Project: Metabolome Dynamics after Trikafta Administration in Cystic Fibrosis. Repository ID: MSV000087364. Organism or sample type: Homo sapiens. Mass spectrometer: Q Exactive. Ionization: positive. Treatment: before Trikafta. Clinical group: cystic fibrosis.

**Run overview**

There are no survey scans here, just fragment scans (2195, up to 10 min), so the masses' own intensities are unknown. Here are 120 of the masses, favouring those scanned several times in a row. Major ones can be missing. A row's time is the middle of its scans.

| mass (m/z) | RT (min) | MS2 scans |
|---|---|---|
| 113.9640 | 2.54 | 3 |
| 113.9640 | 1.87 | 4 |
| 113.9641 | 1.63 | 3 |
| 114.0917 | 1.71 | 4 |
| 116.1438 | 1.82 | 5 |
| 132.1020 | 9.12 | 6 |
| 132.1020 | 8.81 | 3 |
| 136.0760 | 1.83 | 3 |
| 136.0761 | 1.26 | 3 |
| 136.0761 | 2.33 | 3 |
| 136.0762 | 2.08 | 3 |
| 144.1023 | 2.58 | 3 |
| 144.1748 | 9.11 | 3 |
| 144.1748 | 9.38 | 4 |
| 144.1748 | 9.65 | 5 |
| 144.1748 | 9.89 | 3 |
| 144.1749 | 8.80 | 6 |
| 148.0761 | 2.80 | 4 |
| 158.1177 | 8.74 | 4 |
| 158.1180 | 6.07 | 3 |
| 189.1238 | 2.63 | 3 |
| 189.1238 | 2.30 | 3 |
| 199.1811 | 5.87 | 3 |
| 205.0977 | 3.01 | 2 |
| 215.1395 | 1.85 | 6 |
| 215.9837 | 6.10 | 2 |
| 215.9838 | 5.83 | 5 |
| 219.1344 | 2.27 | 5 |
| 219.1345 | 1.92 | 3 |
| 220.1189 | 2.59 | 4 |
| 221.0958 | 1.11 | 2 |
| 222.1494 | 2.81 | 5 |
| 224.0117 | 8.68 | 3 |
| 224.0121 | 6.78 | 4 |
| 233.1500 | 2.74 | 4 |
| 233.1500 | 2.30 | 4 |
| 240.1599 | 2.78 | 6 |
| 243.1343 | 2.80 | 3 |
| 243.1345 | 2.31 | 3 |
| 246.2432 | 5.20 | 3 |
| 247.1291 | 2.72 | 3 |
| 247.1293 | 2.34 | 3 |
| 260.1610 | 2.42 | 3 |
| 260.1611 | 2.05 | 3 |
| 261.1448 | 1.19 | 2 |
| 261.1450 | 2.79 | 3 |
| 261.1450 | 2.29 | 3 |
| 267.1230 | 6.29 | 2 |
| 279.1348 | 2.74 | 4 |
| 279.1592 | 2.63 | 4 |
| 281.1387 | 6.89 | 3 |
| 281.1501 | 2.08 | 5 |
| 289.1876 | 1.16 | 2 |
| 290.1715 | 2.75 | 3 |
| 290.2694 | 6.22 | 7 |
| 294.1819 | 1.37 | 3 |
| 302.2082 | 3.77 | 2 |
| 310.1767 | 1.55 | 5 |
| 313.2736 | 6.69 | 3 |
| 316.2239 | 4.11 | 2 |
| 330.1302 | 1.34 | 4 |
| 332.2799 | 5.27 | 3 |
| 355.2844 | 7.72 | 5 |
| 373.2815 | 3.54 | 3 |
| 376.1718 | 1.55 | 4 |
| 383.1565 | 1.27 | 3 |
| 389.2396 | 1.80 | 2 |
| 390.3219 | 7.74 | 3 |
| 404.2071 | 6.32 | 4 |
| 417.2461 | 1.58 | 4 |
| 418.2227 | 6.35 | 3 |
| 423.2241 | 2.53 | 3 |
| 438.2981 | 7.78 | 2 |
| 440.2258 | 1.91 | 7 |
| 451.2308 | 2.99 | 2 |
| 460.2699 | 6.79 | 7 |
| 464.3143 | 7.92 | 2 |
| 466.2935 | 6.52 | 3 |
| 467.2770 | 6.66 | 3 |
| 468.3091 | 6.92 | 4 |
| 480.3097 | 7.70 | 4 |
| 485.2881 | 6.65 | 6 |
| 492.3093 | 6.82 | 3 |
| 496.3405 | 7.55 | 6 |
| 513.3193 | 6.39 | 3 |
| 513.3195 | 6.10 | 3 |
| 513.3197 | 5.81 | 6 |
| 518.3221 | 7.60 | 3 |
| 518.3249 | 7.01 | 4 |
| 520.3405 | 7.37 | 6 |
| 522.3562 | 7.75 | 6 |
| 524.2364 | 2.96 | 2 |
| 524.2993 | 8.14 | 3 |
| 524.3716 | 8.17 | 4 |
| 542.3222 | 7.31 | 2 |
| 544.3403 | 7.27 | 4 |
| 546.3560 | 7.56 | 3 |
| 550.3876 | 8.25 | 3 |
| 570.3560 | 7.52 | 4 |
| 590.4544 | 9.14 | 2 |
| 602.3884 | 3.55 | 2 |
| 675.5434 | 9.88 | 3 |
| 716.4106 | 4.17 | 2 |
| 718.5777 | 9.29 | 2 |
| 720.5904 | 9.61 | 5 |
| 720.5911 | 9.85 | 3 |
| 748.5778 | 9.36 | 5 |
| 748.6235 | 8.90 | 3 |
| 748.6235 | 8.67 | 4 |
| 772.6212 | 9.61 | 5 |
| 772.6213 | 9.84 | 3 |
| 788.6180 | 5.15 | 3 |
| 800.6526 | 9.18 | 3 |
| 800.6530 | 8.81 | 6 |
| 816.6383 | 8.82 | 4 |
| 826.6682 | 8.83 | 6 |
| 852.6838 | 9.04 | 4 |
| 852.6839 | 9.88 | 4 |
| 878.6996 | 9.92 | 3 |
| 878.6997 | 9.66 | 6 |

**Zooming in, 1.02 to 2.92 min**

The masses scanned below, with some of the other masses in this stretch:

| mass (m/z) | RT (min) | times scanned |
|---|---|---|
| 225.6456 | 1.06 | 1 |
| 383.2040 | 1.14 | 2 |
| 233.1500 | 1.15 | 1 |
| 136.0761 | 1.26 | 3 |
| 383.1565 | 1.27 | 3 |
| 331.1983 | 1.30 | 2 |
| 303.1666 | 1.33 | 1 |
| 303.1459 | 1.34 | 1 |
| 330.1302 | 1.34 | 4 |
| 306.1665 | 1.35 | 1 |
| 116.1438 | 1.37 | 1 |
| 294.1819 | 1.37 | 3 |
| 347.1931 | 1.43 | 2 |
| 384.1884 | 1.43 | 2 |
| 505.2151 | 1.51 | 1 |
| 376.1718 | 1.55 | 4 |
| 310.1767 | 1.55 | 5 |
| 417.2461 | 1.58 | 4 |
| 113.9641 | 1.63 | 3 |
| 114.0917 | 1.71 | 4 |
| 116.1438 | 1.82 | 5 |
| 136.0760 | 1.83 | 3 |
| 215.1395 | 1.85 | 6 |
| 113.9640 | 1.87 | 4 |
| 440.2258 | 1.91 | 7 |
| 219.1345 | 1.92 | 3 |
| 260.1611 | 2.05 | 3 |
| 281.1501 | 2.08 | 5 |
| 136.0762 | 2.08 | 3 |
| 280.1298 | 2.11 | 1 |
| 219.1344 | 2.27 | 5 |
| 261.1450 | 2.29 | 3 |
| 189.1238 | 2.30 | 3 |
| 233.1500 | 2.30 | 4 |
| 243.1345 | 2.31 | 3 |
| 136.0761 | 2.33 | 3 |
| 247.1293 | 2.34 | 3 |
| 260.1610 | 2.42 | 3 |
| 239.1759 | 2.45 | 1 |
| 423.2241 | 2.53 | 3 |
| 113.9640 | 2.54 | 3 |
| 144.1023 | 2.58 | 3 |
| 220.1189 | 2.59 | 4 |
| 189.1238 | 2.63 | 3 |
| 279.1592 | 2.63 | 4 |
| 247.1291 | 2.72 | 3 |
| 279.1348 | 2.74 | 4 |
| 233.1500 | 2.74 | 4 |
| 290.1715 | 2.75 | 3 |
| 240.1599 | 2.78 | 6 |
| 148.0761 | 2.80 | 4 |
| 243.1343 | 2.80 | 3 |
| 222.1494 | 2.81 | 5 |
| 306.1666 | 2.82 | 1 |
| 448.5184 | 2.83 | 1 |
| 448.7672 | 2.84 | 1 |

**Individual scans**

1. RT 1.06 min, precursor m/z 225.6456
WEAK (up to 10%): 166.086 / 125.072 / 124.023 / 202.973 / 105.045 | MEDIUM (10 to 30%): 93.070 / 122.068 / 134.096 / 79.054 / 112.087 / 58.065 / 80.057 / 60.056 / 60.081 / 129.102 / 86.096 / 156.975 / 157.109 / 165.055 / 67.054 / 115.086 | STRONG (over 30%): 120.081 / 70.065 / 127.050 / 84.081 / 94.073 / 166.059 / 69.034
Unassigned.

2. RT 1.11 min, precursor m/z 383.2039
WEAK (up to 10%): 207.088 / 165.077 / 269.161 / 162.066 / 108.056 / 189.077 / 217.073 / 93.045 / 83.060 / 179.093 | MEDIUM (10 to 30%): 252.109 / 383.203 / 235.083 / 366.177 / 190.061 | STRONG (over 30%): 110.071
[M+H]+ of C16H26N6O5; a weak lead is CC(C)CC(NC(=O)C(CC(N)=O)NC(=O)C(N)Cc1cnc[nH]1)C(=O)O or something close to it. Likely class: Polypeptides.
Peak assignments: 83.060 = C4H7N2+; 93.045 = C5H5N2+; 108.056 = C5H6N3+; 110.071 = C5H8N3+; 162.066 = C8H8N3O+; 165.077 = C7H9N4O+; 179.093 = C8H11N4O+; 189.077 = C9H9N4O+; 190.061 = C9H8N3O2+; 207.088 = C9H11N4O2+; 235.083 = C10H11N4O3+; 252.109 = C10H14N5O3+; 269.161 = C12H21N4O3+; 366.177 = C16H24N5O5+; 383.203 = C16H27N6O5+ precursor

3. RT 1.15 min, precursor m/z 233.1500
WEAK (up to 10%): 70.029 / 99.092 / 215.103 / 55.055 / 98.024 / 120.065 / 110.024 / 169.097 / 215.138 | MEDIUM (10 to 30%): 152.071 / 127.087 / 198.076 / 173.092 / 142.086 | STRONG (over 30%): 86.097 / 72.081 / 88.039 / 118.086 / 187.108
Ion formula C10H21N2O4+; adduct and structure open.
Peak assignments: 55.055 = C4H7+; 70.029 = C3H4NO+; 72.081 = C4H10N+; 86.097 = C5H12N+; 88.039 = C3H6NO2+; 98.024 = C4H4NO2+; 99.092 = C5H11N2+; 110.024 = C5H4NO2+; 118.086 = C5H12NO2+; 120.065 = C4H10NO3+; 127.087 = C6H11N2O+; 142.086 = C7H12NO2+; 152.071 = C8H10NO2+; 169.097 = C8H13N2O2+; 173.092 = C7H13N2O3+; 187.108 = C8H15N2O3+; 215.138 = C10H19N2O3+

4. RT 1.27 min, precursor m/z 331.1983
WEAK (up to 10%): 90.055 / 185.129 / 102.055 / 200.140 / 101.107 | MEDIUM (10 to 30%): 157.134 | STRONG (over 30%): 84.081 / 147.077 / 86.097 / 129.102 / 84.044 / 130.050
Ion C14H27N4O5+, likely [M+H]+ of C14H26N4O5; structure open. Likely class: Polypeptides.
Possible structures for C14H26N4O5 [M+H]+ (probability): Ala-Leu-Gln, CC(C)CC(NC(=O)C(C)N)C(=O)NC(CCC(N)=O)C(=O)O, p=0.25; Ala-Ile-Gln, CCC(C)C(NC(=O)C(C)N)C(=O)NC(CCC(N)=O)C(=O)O, p=0.11; not listed, p=0.64
Peak assignments: 84.044 = C4H6NO+; 84.081 = C5H10N+; 86.097 = C5H12N+; 90.055 = C3H8NO2+; 101.107 = C5H13N2+; 102.055 = C4H8NO2+; 129.102 = C6H13N2O+; 130.050 = C5H8NO3+; 147.077 = C5H11N2O3+; 157.134 = C8H17N2O+; 185.129 = C9H17N2O2+; 200.140 = C9H18N3O2+

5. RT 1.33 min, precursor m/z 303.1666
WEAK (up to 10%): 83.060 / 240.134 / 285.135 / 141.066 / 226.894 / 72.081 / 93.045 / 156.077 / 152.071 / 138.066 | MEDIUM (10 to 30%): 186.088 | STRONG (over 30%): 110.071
C12H23N4O5+ fits the precursor's mass; [M+H]+ of C12H22N4O5. Structure not assigned.
Peak assignments: 72.081 = C4H10N+; 83.060 = C4H7N2+; 93.045 = C5H5N2+; 110.071 = C5H8N3+; 138.066 = C6H8N3O+; 141.066 = C6H9N2O2+; 152.071 = C8H10NO2+; 156.077 = C6H10N3O2+; 186.088 = C7H12N3O3+; 240.134 = C11H18N3O3+

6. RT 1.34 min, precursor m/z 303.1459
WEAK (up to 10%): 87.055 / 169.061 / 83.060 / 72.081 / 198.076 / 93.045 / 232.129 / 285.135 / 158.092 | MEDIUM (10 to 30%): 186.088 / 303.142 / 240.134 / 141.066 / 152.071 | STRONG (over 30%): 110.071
Ion C15H19N4O3+, likely [M+H]+ of C15H18N4O3; structure open. Likely class: Carboxylic acids and derivatives.
Possible structures for C15H18N4O3 [M+H]+ (probability): Histidinyl-Phenylalanine, NC(Cc1cnc[nH]1)C(=O)NC(Cc1ccccc1)C(=O)O, p=0.20; Phe-his, NC(Cc1ccccc1)C(=O)NC(Cc1cnc[nH]1)C(=O)O, p=0.03; NC(Cc1ccccc1)C(=O)OC(=O)C(N)Cc1cnc[nH]1, p=0.03; not listed, p=0.74
Peak assignments: 72.081 = C4H10N+; 83.060 = C4H7N2+; 87.055 = C3H7N2O+; 93.045 = C5H5N2+; 110.071 = C5H8N3+; 141.066 = C6H9N2O2+; 152.071 = C8H10NO2+; 158.092 = C6H12N3O2+; 169.061 = C7H9N2O3+; 186.088 = C7H12N3O3+; 285.135 = C15H17N4O2+; 303.142 = C15H19N4O3+ precursor

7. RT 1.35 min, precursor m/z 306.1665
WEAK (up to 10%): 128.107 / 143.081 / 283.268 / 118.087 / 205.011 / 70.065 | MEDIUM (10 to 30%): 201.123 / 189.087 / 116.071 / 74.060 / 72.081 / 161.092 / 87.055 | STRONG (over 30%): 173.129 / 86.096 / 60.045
Ion C12H24N3O6+, likely [M+H]+ of C12H23N3O6; structure open. Likely class: Polypeptides.
Possible structures for C12H23N3O6 [M+H]+ (probability): Ser-Leu-Ser, CC(C)CC(NC(=O)C(N)CO)C(=O)NC(CO)C(=O)O, p=0.16; Ser-Ile-Ser, CCC(C)C(NC(=O)C(N)CO)C(=O)NC(CO)C(=O)O, p=0.04; not listed, p=0.80
Peak assignments: 60.045 = C2H6NO+; 70.065 = C4H8N+; 72.081 = C4H10N+; 74.060 = C3H8NO+; 86.096 = C5H12N+; 87.055 = C3H7N2O+; 116.071 = C5H10NO2+; 118.087 = C5H12NO2+; 128.107 = C7H14NO+; 143.081 = C6H11N2O2+; 161.092 = C6H13N2O3+; 173.129 = C8H17N2O2+; 189.087 = C7H13N2O4+; 201.123 = C9H17N2O3+

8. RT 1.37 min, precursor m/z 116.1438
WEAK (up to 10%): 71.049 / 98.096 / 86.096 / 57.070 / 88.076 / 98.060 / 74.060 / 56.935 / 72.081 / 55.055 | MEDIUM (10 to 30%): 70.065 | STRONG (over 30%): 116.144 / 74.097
Ion C7H18N+, likely [M+H]+ of C7H17N; structure open. Likely class: Organonitrogen compounds.
Possible structures for C7H17N [M+H]+ (probability): N,N-diethylpropan-2-amine, CCN(CC)C(C)C, p=0.09; N-methyl-N-propan-2-ylpropan-2-amine, CC(C)N(C)C(C)C, p=0.08; CCCN(CC)CC, p=0.06; methanidyl(dipropyl)azanium, [CH2-][NH+](CCC)CCC, p=0.04; not listed, p=0.73
Peak assignments: 55.055 = C4H7+; 57.070 = C4H9+; 72.081 = C4H10N+; 74.097 = C4H12N+; 86.096 = C5H12N+; 116.144 = C7H18N+ precursor

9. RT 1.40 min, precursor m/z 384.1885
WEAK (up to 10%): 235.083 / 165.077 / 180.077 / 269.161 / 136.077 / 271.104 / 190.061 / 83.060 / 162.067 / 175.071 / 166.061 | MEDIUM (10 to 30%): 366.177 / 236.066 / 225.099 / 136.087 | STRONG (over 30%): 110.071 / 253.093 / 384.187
[M+H]+ of C16H25N5O6; a weak lead is CC(C)CC(NC(=O)C(Cc1cnc[nH]1)NC(=O)C(N)CC(=O)O)C(=O)O or something close to it.
Peak assignments: 83.060 = C4H7N2+; 110.071 = C5H8N3+; 136.077 = C8H10NO+; 136.087 = C7H10N3+; 162.067 = C8H8N3O+; 165.077 = C7H9N4O+; 166.061 = C7H8N3O2+; 175.071 = C6H11N2O4+; 180.077 = C8H10N3O2+; 190.061 = C9H8N3O2+; 225.099 = C9H13N4O3+; 235.083 = C10H11N4O3+; 236.066 = C10H10N3O4+; 253.093 = C10H13N4O4+; 269.161 = C12H21N4O3+; 271.104 = C10H15N4O5+; 366.177 = C16H24N5O5+; 384.187 = C16H26N5O6+ precursor

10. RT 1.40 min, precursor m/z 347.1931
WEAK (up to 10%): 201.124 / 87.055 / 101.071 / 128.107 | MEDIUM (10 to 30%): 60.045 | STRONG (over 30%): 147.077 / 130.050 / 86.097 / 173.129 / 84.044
Ion C14H27N4O6+, likely [M+H]+ of C14H26N4O6; structure open. Likely class: Polypeptides.
Possible structures for C14H26N4O6 [M+H]+ (probability): Leu-Ser-Gln, CC(C)CC(N)C(=O)NC(CO)C(=O)NC(CCC(N)=O)C(=O)O, p=0.08; Ser-Leu-Gln, CC(C)CC(NC(=O)C(N)CO)C(=O)NC(CCC(N)=O)C(=O)O, p=0.06; not listed, p=0.86
Peak assignments: 60.045 = C2H6NO+; 84.044 = C4H6NO+; 86.097 = C5H12N+; 87.055 = C3H7N2O+; 101.071 = C4H9N2O+; 128.107 = C7H14NO+; 130.050 = C5H8NO3+; 147.077 = C5H11N2O3+; 173.129 = C8H17N2O2+; 201.124 = C9H17N2O3+

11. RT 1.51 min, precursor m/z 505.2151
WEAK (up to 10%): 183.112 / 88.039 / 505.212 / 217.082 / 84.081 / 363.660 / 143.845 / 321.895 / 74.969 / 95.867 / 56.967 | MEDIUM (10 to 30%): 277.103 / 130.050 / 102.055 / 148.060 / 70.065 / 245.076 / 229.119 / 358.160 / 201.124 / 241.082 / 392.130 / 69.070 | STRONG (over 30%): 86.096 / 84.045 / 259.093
Ion C20H33N4O11+, likely [M+H]+ of C20H32N4O11; structure open. Likely class: Polypeptides.
Possible structures for C20H32N4O11 [M+H]+ (probability): CCC(C)C(N)C(=O)NC(CC(=O)O)C(=O)NC(CCC(=O)O)C(=O)NC(CCC(=O)O)C(=O)O (in silico), p=0.15; not listed, p=0.85
Peak assignments: 69.070 = C5H9+; 70.065 = C4H8N+; 84.045 = C4H6NO+; 84.081 = C5H10N+; 86.096 = C5H12N+; 88.039 = C3H6NO2+; 102.055 = C4H8NO2+; 130.050 = C5H8NO3+; 148.060 = C5H10NO4+; 201.124 = C9H17N2O3+; 217.082 = C8H13N2O5+; 229.119 = C10H17N2O4+; 241.082 = C10H13N2O5+; 245.076 = C9H13N2O6+; 259.093 = C10H15N2O6+; 277.103 = C10H17N2O7+; 358.160 = C15H24N3O7+; 392.130 = C14H22N3O10+; 505.212 = C20H33N4O11+ precursor

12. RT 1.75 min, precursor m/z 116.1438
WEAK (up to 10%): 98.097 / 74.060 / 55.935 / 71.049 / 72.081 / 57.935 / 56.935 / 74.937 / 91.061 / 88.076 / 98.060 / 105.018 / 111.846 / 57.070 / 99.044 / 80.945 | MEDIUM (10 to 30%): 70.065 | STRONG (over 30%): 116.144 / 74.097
Ion C7H18N+, likely [M+H]+ of C7H17N; structure open.
Possible structures for C7H17N [M+H]+ (probability): N,N-diethylpropan-2-amine, CCN(CC)C(C)C, p=0.09; N-methyl-N-propan-2-ylpropan-2-amine, CC(C)N(C)C(C)C, p=0.08; CCCN(CC)CC, p=0.06; methanidyl(dipropyl)azanium, [CH2-][NH+](CCC)CCC, p=0.04; not listed, p=0.73
Peak assignments: 57.070 = C4H9+; 72.081 = C4H10N+; 74.097 = C4H12N+; 116.144 = C7H18N+ precursor

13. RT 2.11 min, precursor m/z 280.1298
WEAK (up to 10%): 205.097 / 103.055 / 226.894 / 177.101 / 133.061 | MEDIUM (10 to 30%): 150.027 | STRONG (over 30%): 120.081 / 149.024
[M+H]+ of C13H17N3O4; a weak lead is Phe-Asn, NC(=O)CC(NC(=O)C(N)Cc1ccccc1)C(=O)O or something close to it. Likely class: Carboxylic acids and derivatives.
Peak assignments: 103.055 = C8H7+; 120.081 = C8H10N+; 133.061 = C4H9N2O3+; 149.024 = C8H5O3+; 177.101 = C10H13N2O+; 205.097 = C11H13N2O2+

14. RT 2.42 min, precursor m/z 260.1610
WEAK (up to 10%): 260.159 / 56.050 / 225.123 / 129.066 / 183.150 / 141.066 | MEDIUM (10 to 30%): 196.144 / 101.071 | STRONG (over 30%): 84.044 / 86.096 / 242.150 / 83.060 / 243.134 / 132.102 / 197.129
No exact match. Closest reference: gamma-Glutamylleucine, CC(C)CC(NC(=O)CCC(N)C(=O)O)C(=O)O ([M+H]+ 261.1445), shifted by -0.9840 (+HN -O). (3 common, 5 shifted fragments) That gives C11H21N3O4 ([M+H]+). The formula is firmer than the structure.
Peak assignments: 56.050 = C3H6N+; 83.060 = C4H7N2+; 84.044 = C4H6NO+; 86.096 = C5H12N+; 101.071 = C4H9N2O+; 129.066 = C5H9N2O2+; 132.102 = C6H14NO2+; 141.066 = C6H9N2O2+; 197.129 = C10H17N2O2+; 242.150 = C11H20N3O3+; 243.134 = C11H19N2O4+; 260.159 = C11H22N3O4+ precursor

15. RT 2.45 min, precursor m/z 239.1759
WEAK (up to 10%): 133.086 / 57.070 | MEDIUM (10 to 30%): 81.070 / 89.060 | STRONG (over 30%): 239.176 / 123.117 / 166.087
Ion C13H23N2O2+, likely [M+H]+ of C13H22N2O2; structure open.
Possible structures for C13H22N2O2 [M+H]+ (probability): 1-(2,2,6,6-tetramethylpiperidin-4-yl)pyrrolidine-2,5-dione, CC1(C)CC(N2C(=O)CCC2=O)CC(C)(C)N1, p=0.49; 1-(2,2,6,6-tetramethylpiperidin-4-yl)pyrrolidine-2,4-dione, CC1(C)CC(N2CC(=O)CC2=O)CC(C)(C)N1, p=0.12; 3-(2,2,6,6-tetramethylpiperidin-4-yl)pyrrolidine-2,5-dione, CC1(C)CC(C2CC(=O)NC2=O)CC(C)(C)N1, p=0.04; not listed, p=0.35
Peak assignments: 57.070 = C4H9+; 81.070 = C6H9+; 123.117 = C9H15+; 166.087 = C9H12NO2+; 239.176 = C13H23N2O2+ precursor

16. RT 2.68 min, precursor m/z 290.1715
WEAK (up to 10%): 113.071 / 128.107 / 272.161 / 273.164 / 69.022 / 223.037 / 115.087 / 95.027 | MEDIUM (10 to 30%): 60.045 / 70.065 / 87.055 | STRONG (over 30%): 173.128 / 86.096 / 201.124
Ion C12H24N3O5+, likely [M+H]+ of C12H23N3O5; structure open.
Possible structures for C12H23N3O5 [M+H]+ (probability): Ser-Ile-Ala, CCC(C)C(NC(=O)C(N)CO)C(=O)NC(C)C(=O)O, p=0.07; Leu-Ser-Ala, CC(C)CC(N)C(=O)NC(CO)C(=O)NC(C)C(=O)O, p=0.05; Ser-Leu-Ala, CC(C)CC(NC(=O)C(N)CO)C(=O)NC(C)C(=O)O, p=0.05; not listed, p=0.83
Peak assignments: 60.045 = C2H6NO+; 70.065 = C4H8N+; 86.096 = C5H12N+; 87.055 = C3H7N2O+; 113.071 = C5H9N2O+; 115.087 = C5H11N2O+; 128.107 = C7H14NO+; 173.128 = C8H17N2O2+; 201.124 = C9H17N2O3+; 272.161 = C12H22N3O4+

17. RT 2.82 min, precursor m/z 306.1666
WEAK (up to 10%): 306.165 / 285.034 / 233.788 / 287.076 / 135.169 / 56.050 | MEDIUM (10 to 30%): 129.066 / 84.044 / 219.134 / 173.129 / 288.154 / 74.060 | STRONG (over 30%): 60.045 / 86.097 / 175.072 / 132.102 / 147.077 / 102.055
Ion C12H24N3O6+, likely [M+H]+ of C12H23N3O6; structure open.
Possible structures for C12H23N3O6 [M+H]+ (probability): Ser-Ser-Leu, CC(C)CC(NC(=O)C(CO)NC(=O)C(N)CO)C(=O)O, p=0.49; Ser-Ser-Ile, CCC(C)C(NC(=O)C(CO)NC(=O)C(N)CO)C(=O)O, p=0.10; not listed, p=0.41
Peak assignments: 56.050 = C3H6N+; 60.045 = C2H6NO+; 74.060 = C3H8NO+; 84.044 = C4H6NO+; 86.097 = C5H12N+; 102.055 = C4H8NO2+; 129.066 = C5H9N2O2+; 132.102 = C6H14NO2+; 147.077 = C5H11N2O3+; 173.129 = C8H17N2O2+; 175.072 = C6H11N2O4+; 219.134 = C9H19N2O4+; 306.165 = C12H24N3O6+ precursor

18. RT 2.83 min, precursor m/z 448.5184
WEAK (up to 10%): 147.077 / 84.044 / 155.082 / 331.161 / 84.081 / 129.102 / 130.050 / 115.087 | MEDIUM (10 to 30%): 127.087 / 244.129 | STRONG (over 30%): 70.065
Low-mass fragments fit 155.082 C7H11N2O2+, 147.077 C5H11N2O3+, 129.102 C6H13N2O+, 127.087 C6H11N2O+, 84.081 C5H10N+, 84.044 C4H6NO+, 70.065 C4H8N+. Possible markers: 70.065 (proline immonium).

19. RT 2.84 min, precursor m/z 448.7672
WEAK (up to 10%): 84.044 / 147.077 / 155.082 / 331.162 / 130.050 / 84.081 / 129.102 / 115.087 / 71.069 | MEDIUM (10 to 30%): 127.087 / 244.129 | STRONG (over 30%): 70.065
Low-mass fragments fit 155.082 C7H11N2O2+, 147.077 C5H11N2O3+, 130.050 C5H8NO3+, 127.087 C6H11N2O+, 84.081 C5H10N+, 84.044 C4H6NO+, 70.065 C4H8N+. Possible markers: 70.065 (proline immonium).

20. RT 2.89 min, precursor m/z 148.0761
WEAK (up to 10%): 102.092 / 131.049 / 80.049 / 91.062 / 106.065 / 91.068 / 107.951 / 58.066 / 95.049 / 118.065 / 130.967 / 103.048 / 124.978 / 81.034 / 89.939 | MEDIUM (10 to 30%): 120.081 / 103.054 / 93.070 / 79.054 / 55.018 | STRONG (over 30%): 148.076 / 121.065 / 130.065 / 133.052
Ion formula C9H10NO+; adduct and structure open. May be an in-source fragment.
Peak assignments: 55.018 = C3H3O+; 79.054 = C6H7+; 80.049 = C5H6N+; 81.034 = C5H5O+; 93.070 = C7H9+; 95.049 = C6H7O+; 103.054 = C8H7+; 106.065 = C7H8N+; 118.065 = C8H8N+; 120.081 = C8H10N+; 121.065 = C8H9O+; 130.065 = C9H8N+; 131.049 = C9H7O+; 133.052 = C8H7NO+•; 148.076 = C9H10NO+ precursor

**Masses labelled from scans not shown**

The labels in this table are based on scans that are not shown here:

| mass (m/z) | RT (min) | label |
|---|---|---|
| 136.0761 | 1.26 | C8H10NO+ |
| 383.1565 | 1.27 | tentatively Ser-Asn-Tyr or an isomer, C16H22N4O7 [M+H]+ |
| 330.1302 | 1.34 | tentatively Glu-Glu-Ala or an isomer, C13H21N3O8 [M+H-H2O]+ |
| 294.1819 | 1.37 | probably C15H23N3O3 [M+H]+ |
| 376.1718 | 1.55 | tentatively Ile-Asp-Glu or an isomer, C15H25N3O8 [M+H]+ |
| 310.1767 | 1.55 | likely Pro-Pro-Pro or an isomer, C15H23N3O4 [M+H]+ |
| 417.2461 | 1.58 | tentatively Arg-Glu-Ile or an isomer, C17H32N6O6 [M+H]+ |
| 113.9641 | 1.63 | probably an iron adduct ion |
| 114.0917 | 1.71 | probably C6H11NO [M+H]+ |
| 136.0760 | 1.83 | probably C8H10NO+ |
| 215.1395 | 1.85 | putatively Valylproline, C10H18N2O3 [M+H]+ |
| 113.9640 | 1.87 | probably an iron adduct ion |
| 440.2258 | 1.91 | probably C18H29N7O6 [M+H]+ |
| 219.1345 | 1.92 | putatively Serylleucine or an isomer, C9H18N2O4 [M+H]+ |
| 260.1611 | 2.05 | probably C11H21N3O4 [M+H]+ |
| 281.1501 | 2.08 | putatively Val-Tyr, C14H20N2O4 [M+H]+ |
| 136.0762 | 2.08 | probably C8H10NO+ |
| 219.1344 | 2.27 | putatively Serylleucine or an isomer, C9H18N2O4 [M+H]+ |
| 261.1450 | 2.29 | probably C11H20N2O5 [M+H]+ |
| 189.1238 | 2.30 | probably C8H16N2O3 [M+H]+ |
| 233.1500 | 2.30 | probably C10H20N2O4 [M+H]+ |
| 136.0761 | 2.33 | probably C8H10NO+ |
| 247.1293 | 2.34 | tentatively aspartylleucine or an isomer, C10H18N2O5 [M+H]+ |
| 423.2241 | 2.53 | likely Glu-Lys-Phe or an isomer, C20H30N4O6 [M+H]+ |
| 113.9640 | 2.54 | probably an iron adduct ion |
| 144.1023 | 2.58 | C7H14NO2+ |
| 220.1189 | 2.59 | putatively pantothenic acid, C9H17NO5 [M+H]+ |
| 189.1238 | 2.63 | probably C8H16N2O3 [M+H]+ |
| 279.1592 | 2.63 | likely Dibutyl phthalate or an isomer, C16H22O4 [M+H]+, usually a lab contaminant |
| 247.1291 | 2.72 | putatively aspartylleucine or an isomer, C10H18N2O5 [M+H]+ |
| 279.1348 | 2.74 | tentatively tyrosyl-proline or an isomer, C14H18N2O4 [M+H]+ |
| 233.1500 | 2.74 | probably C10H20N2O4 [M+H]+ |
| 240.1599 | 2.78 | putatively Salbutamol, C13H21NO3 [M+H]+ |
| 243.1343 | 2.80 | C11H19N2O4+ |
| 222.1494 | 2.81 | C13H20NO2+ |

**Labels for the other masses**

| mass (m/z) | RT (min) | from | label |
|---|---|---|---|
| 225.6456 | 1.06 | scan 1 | unassigned |
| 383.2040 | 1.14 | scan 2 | tentatively CC(C)CC(NC(=O)C(CC(N)=O)NC(=O)C(N)Cc1cnc[nH]1)C(=O)O or an isomer, C16H26N6O5 [M+H]+ |
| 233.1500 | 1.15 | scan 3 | C10H21N2O4+ |
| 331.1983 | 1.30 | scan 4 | probably C14H26N4O5 [M+H]+ |
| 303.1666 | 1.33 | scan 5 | probably C12H22N4O5 [M+H]+ |
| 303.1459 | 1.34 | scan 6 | probably C15H18N4O3 [M+H]+ |
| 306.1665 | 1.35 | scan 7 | probably C12H23N3O6 [M+H]+ |
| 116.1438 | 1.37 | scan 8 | probably C7H17N [M+H]+ |
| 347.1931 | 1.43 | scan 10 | probably C14H26N4O6 [M+H]+ |
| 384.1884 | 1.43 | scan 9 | tentatively CC(C)CC(NC(=O)C(Cc1cnc[nH]1)NC(=O)C(N)CC(=O)O)C(=O)O or an isomer, C16H25N5O6 [M+H]+ |
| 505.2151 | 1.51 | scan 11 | probably C20H32N4O11 [M+H]+ |
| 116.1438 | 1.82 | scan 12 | probably C7H17N [M+H]+ |
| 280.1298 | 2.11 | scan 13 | tentatively Phe-Asn or an isomer, C13H17N3O4 [M+H]+ |
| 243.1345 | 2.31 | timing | probably [M+H-H2O]+ of the molecule that gives 261.1450 (C11H20N2O5) |
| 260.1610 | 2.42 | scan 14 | probably C11H21N3O4 [M+H]+ |
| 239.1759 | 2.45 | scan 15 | probably C13H22N2O2 [M+H]+ |
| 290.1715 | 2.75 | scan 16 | probably C12H23N3O5 [M+H]+ |
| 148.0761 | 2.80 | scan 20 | C9H10NO+ |
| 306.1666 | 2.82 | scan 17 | probably C12H23N3O6 [M+H]+ |
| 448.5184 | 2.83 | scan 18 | unassigned |
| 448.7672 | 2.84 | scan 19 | unassigned |

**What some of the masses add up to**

- At 2.29 min, 2 masses probably come from one molecule, C11H20N2O5: 261.1450 [M+H]+ and 243.1345 [M+H-H2O]+.